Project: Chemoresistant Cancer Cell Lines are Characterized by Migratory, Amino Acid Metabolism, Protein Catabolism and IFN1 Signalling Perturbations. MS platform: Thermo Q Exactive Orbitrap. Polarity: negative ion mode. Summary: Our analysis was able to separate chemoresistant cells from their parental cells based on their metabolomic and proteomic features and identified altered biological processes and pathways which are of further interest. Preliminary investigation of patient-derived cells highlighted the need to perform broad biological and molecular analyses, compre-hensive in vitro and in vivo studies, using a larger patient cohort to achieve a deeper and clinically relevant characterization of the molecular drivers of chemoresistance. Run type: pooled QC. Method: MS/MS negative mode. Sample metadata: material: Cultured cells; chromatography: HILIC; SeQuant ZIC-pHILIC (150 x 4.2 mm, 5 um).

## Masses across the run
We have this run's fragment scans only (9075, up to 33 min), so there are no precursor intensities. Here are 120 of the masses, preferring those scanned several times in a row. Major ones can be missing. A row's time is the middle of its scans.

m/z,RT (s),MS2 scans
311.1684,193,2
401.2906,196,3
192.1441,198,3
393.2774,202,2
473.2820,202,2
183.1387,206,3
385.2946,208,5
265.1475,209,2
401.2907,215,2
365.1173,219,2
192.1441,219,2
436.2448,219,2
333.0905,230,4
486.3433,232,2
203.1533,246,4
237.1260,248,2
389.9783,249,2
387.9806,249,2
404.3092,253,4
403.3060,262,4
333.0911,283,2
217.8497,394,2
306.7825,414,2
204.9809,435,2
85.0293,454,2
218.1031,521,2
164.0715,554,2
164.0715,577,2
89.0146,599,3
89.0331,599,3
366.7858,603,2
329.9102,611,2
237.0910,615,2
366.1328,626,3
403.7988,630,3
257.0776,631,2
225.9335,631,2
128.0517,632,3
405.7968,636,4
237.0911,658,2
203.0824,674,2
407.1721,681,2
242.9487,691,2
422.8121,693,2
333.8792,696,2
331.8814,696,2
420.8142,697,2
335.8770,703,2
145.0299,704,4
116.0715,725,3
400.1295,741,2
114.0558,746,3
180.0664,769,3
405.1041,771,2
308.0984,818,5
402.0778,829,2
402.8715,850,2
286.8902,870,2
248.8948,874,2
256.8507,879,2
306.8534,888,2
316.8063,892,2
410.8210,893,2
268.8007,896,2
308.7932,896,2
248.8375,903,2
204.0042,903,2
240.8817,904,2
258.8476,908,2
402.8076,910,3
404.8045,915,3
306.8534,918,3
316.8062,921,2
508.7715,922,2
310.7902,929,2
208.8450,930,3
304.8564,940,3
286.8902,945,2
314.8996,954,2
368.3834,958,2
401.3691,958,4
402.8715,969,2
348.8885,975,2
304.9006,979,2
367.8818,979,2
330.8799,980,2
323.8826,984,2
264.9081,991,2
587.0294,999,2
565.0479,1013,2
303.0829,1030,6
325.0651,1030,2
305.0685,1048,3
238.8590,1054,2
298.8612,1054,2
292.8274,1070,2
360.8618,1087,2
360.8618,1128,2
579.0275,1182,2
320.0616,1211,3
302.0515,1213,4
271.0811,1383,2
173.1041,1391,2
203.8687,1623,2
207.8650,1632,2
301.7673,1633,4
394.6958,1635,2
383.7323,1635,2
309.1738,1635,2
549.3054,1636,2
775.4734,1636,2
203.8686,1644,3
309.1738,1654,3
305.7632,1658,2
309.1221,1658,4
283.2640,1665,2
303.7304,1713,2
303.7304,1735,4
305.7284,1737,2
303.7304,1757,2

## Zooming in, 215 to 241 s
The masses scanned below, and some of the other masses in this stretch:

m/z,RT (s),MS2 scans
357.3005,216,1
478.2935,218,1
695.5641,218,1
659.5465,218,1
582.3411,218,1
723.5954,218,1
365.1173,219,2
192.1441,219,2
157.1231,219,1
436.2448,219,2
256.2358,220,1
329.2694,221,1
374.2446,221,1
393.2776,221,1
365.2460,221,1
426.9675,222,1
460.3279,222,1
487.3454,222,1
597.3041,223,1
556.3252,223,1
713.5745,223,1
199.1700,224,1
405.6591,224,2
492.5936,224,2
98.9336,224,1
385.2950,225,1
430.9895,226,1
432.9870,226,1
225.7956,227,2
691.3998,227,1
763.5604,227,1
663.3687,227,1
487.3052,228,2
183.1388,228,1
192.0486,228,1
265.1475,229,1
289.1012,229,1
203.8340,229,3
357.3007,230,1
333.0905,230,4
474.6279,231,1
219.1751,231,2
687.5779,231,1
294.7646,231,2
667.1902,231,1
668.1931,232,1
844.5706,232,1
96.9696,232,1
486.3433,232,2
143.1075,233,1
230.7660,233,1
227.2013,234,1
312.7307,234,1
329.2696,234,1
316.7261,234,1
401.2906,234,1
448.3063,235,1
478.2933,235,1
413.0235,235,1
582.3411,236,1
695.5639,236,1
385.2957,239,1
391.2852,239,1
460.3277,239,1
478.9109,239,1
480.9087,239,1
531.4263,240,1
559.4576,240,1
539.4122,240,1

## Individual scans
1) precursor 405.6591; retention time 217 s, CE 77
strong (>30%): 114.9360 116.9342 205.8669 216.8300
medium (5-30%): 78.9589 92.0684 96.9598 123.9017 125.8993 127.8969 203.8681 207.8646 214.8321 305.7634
Likely inorganic or metal-containing ion.

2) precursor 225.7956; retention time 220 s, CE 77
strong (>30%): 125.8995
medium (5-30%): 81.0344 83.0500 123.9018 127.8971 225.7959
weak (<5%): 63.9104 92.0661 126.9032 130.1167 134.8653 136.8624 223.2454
No confident match or formula.

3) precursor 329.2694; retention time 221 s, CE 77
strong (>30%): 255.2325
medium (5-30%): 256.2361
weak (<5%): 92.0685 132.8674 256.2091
Ion formula C19H37O4-; adduct and structure open.
Peak assignments: 255.2325 C16H31O2- loss of C3H6O2

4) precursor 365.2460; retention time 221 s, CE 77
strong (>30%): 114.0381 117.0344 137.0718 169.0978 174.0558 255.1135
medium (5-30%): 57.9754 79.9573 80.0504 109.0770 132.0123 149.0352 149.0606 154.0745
Ion formula C19H38ClO4-; adduct and structure open. Another ion of the same compound would help confirm this. Some main peaks are unassigned, so the spectrum may be mixed. The spectrum may be mixed.

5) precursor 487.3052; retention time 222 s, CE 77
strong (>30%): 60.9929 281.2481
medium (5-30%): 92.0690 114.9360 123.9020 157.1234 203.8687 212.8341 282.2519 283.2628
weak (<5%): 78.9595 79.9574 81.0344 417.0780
Candidate ion formulas, none certain: C29H43O6-, score 0.71; C24H44ClN4O4-, score 0.09. If right, neutral C29H44O6, [M-H]-. If C29H43O6-: assigned ions: 283.2628 C18H35O2-, 281.2481 C18H33O2-, 157.1234 C9H17O2-, 60.9929 CHO3-.

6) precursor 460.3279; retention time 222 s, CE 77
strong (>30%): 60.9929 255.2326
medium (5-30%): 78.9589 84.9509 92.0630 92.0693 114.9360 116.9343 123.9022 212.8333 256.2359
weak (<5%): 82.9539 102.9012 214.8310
Candidate ion formulas, none certain: C24H46NO7-, score 0.22.

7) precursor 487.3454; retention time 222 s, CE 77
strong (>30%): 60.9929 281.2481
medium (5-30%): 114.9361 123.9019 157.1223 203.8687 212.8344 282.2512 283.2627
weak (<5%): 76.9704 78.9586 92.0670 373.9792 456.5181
Candidate ion formulas, none certain: C27H51O5S-, score 0.23. The spectrum may be mixed.

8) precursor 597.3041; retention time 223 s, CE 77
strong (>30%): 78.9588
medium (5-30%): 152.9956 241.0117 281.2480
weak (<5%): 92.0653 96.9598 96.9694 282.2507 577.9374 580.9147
Lipid: LPI 18:1 (C27H51O12P, [M-H]-). The chain is known only by its carbons and double bonds.
Peak assignments: 78.9588 O3P-; 96.9694 H2O4P-; 152.9956 C3H6O5P-; 241.0117 C6H10O8P-; 281.2480 C18H33O2-

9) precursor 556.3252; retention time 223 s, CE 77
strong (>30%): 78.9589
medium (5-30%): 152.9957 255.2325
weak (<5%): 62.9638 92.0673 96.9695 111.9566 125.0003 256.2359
Precursor ion composition C25H51NO10P-; no structure assigned.
Peak assignments: 78.9589 O3P-; 152.9957 C3H6O5P-; 255.2325 C16H31O2-

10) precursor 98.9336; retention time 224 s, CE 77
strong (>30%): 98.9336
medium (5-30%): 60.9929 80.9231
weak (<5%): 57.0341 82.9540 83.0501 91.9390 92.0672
Mass differences fit H2O to 80.9231. The spectrum may be mixed.

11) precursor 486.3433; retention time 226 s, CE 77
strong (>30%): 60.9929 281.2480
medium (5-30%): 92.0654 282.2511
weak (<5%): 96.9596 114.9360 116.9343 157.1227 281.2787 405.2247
Candidate ion formulas, none certain: C26H48NO7-, score 0.85. If C26H48NO7-: peaks explained: 281.2480 C18H33O2-, 60.9929 CHO3-.

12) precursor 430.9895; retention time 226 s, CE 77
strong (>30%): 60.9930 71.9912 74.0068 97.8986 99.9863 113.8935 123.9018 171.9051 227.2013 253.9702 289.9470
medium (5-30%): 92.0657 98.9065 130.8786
Likely inorganic or metal-containing ion.

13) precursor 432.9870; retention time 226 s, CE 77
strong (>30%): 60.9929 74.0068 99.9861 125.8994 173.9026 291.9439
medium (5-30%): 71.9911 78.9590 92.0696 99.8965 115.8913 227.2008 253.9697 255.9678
Likely inorganic or metal-containing ion.

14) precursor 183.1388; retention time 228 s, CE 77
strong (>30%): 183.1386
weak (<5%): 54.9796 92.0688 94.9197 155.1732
Ion C11H19O2-, likely [M-H]- of C11H20O2; structure open.

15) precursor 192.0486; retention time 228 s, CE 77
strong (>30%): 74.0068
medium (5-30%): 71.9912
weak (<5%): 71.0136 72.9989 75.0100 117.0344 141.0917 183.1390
Ion formula C10H10NOS-; adduct and structure open.
Peak assignments: 71.9912 C2H2NS-; 74.0068 C2H4NS-

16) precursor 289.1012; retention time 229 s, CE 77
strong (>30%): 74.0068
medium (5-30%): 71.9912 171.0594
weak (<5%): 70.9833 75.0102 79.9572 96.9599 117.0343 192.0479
Ion C15H17N2O2S-, likely [M-H]- of C15H18N2O2S; structure open.
Chance of each structure for C15H18N2O2S [M-H]-: CC1(C)CN2C(=O)C(NC(=O)Cc3ccccc3)C2S1 (in silico) (0.20); other (0.80)
Peak assignments: 71.9912 C2H2NS-; 74.0068 C2H4NS-; 171.0594 C7H11N2OS-

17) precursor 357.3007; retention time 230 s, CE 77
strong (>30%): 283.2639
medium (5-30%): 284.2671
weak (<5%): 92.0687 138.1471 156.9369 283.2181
Ion formula C21H41O4-; adduct and structure open.
Peak assignments: 283.2639 C18H35O2- loss of C3H6O2

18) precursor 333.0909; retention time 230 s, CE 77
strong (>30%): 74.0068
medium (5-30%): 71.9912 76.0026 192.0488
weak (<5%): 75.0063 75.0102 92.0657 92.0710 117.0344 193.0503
Likely Penicillin G, CC1(C)SC2C(NC(=O)Cc3ccccc3)C(=O)N2C1C(=O)O or a close isomer (C16H18N2O4S, [M-H]-).
Peak assignments: 71.9912 C2H2NS-; 74.0068 C2H4NS-; 192.0488 C10H10NOS-

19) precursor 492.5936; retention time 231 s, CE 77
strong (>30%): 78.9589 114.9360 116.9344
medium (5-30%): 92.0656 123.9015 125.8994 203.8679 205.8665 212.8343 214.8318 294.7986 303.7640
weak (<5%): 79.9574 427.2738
Likely inorganic or metal-containing ion.

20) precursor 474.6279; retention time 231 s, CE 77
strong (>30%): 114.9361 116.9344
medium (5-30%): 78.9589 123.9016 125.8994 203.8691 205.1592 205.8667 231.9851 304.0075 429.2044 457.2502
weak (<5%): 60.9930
Likely inorganic or metal-containing ion.

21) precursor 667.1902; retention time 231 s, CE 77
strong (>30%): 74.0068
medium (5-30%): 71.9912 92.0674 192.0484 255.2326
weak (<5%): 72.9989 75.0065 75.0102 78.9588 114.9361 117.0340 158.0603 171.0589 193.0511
Comes out with scan 18, and together they fit one molecule, C16H18N2O4S, as [M-H]- there and [2M-H]- here. From this scan alone: Candidate ion formulas, none certain: C40H31N2O6S-, score 0.24.

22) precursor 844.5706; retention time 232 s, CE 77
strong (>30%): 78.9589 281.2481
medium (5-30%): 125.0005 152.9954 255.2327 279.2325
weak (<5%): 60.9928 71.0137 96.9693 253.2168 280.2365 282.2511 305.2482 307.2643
Tentative composition C45H83NO11P-.
Chance of each structure for C45H84NO11P [M-H]-: CCCCCCCCC=CCCCCCCCC(=O)OCC(COP(=O)(O)OCCNC(=O)OCCOC)OC(=O)CCCCCCCC=CCCCCCCCC (0.13); other (0.87)
Peak assignments: 78.9589 O3P-; 125.0005 C2H6O4P-; 152.9954 C3H6O5P-; 255.2327 C16H31O2-; 279.2325 C18H31O2-; 281.2481 C18H33O2-

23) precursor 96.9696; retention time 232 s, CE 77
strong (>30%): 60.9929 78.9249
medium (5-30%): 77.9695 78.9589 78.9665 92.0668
Mass differences fit H2O to 78.9589, HCl to 60.9929.

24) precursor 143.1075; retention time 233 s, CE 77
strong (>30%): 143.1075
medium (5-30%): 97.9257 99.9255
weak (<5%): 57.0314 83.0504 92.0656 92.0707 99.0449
Tentative composition C8H15O2-.

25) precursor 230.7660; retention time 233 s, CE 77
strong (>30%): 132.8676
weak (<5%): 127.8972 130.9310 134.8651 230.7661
Likely inorganic or metal-containing ion.

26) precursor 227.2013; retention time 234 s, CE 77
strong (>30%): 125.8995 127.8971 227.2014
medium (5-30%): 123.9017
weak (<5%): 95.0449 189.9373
Ion formula C14H27O2-; adduct and structure open. Some main peaks are unassigned, so the spectrum may be mixed.

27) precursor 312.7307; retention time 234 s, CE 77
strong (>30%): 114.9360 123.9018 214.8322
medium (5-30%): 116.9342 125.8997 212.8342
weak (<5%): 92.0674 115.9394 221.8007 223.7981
Likely inorganic or metal-containing ion.

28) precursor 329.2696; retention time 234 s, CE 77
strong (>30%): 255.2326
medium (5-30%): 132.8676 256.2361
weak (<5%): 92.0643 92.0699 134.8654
Ion formula C19H37O4-; adduct and structure open.
Peak assignments: 255.2326 C16H31O2- loss of C3H6O2

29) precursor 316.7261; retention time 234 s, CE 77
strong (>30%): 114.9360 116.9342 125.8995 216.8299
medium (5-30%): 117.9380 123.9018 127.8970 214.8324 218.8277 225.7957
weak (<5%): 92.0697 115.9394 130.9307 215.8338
Likely inorganic or metal-containing ion.

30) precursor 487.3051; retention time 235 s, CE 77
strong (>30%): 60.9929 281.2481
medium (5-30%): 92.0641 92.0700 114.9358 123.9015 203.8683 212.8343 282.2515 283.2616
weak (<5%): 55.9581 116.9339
Candidate ion formulas, none certain: C24H44ClN4O4-, score 0.08.

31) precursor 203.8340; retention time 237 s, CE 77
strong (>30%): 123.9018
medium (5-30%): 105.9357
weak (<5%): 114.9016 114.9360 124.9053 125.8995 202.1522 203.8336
Likely inorganic or metal-containing ion.

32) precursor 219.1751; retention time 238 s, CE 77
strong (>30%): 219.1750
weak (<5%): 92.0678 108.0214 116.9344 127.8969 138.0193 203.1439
Ion C15H23O-, likely [M-H]- of C15H24O; structure open.

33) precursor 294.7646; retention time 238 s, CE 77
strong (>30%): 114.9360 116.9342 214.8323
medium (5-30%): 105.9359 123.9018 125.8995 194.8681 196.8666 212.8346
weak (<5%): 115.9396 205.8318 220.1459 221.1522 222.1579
Likely inorganic or metal-containing ion.

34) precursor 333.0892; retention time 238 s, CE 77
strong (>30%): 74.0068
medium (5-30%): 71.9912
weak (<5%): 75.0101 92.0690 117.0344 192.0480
Candidate ion formulas, none certain: C17H18FN2S2-, score 0.14.

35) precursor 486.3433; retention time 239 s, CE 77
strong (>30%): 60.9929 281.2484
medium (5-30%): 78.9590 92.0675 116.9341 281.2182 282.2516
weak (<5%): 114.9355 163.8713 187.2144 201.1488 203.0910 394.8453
Candidate ion formulas, none certain: C26H48NO7-, score 0.84. If C26H48NO7-: fragment formulas: 281.2484 C18H33O2-, 60.9929 CHO3-.

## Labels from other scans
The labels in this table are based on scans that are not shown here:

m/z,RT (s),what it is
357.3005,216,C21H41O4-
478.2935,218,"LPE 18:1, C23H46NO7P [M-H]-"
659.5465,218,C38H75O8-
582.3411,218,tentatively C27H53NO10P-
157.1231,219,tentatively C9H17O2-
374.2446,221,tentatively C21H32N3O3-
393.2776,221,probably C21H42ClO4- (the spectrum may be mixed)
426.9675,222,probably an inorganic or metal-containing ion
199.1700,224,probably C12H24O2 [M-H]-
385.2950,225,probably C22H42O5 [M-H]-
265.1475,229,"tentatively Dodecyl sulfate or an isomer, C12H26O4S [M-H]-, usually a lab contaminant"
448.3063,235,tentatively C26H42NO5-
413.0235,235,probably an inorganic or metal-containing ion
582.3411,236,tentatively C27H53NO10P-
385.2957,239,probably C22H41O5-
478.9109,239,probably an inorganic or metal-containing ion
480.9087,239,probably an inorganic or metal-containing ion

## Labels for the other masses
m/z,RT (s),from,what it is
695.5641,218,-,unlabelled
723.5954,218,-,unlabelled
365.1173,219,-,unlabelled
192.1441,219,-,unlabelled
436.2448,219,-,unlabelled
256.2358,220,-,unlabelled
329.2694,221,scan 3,C19H37O4-
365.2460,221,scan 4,probably C19H38ClO4- (the spectrum may be mixed)
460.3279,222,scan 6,unlabelled
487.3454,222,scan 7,unlabelled
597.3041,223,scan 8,"LPI 18:1, C27H51O12P [M-H]-"
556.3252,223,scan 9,C25H51NO10P-
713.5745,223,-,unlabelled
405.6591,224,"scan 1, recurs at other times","probably an inorganic or metal-containing ion (perhaps background, or a peak's tail)"
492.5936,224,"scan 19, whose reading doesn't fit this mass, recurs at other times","unlabelled (perhaps background, or a peak's tail)"
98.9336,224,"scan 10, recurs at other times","unlabelled (perhaps background, or a peak's tail)"
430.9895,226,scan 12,probably an inorganic or metal-containing ion
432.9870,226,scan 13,probably an inorganic or metal-containing ion
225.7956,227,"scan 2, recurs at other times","unlabelled (perhaps background, or a peak's tail)"
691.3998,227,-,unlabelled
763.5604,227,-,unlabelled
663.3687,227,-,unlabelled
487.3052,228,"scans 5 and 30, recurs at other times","unlabelled (perhaps background, or a peak's tail)"
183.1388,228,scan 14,probably C11H20O2 [M-H]-
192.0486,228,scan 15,C10H10NOS-
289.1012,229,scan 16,probably C15H18N2O2S [M-H]-
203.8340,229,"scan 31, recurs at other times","probably an inorganic or metal-containing ion (perhaps background, or a peak's tail)"
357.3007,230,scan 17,C21H41O4-
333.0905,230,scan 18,"likely Penicillin G or an isomer, C16H18N2O4S [M-H]-"
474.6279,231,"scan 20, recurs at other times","probably an inorganic or metal-containing ion (perhaps background, or a peak's tail)"
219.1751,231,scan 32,probably C15H24O [M-H]-
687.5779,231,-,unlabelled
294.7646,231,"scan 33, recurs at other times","probably an inorganic or metal-containing ion (perhaps background, or a peak's tail)"
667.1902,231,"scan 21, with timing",probably [2M-H]- of the molecule that gives 333.0905 (likely Penicillin G or an isomer)
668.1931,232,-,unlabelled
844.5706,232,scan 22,tentatively C45H83NO11P-
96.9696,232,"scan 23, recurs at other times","unlabelled (perhaps background, or a peak's tail)"
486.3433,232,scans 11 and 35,unlabelled
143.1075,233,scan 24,tentatively C8H15O2-
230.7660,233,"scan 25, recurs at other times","probably an inorganic or metal-containing ion (perhaps background, or a peak's tail)"
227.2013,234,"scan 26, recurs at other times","probably C14H27O2- (the spectrum may be mixed) (perhaps background, or a peak's tail)"
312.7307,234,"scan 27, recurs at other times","probably an inorganic or metal-containing ion (perhaps background, or a peak's tail)"
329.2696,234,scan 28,C19H37O4-
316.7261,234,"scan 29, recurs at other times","probably an inorganic or metal-containing ion (perhaps background, or a peak's tail)"
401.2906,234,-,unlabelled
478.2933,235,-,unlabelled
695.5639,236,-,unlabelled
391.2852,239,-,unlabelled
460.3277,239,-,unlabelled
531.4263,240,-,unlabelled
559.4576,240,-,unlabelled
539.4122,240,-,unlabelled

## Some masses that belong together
- At 230 s, 2 masses probably come from one molecule, likely Penicillin G or an isomer (C16H18N2O4S): 333.0905 [M-H]- and 667.1902 [2M-H]-.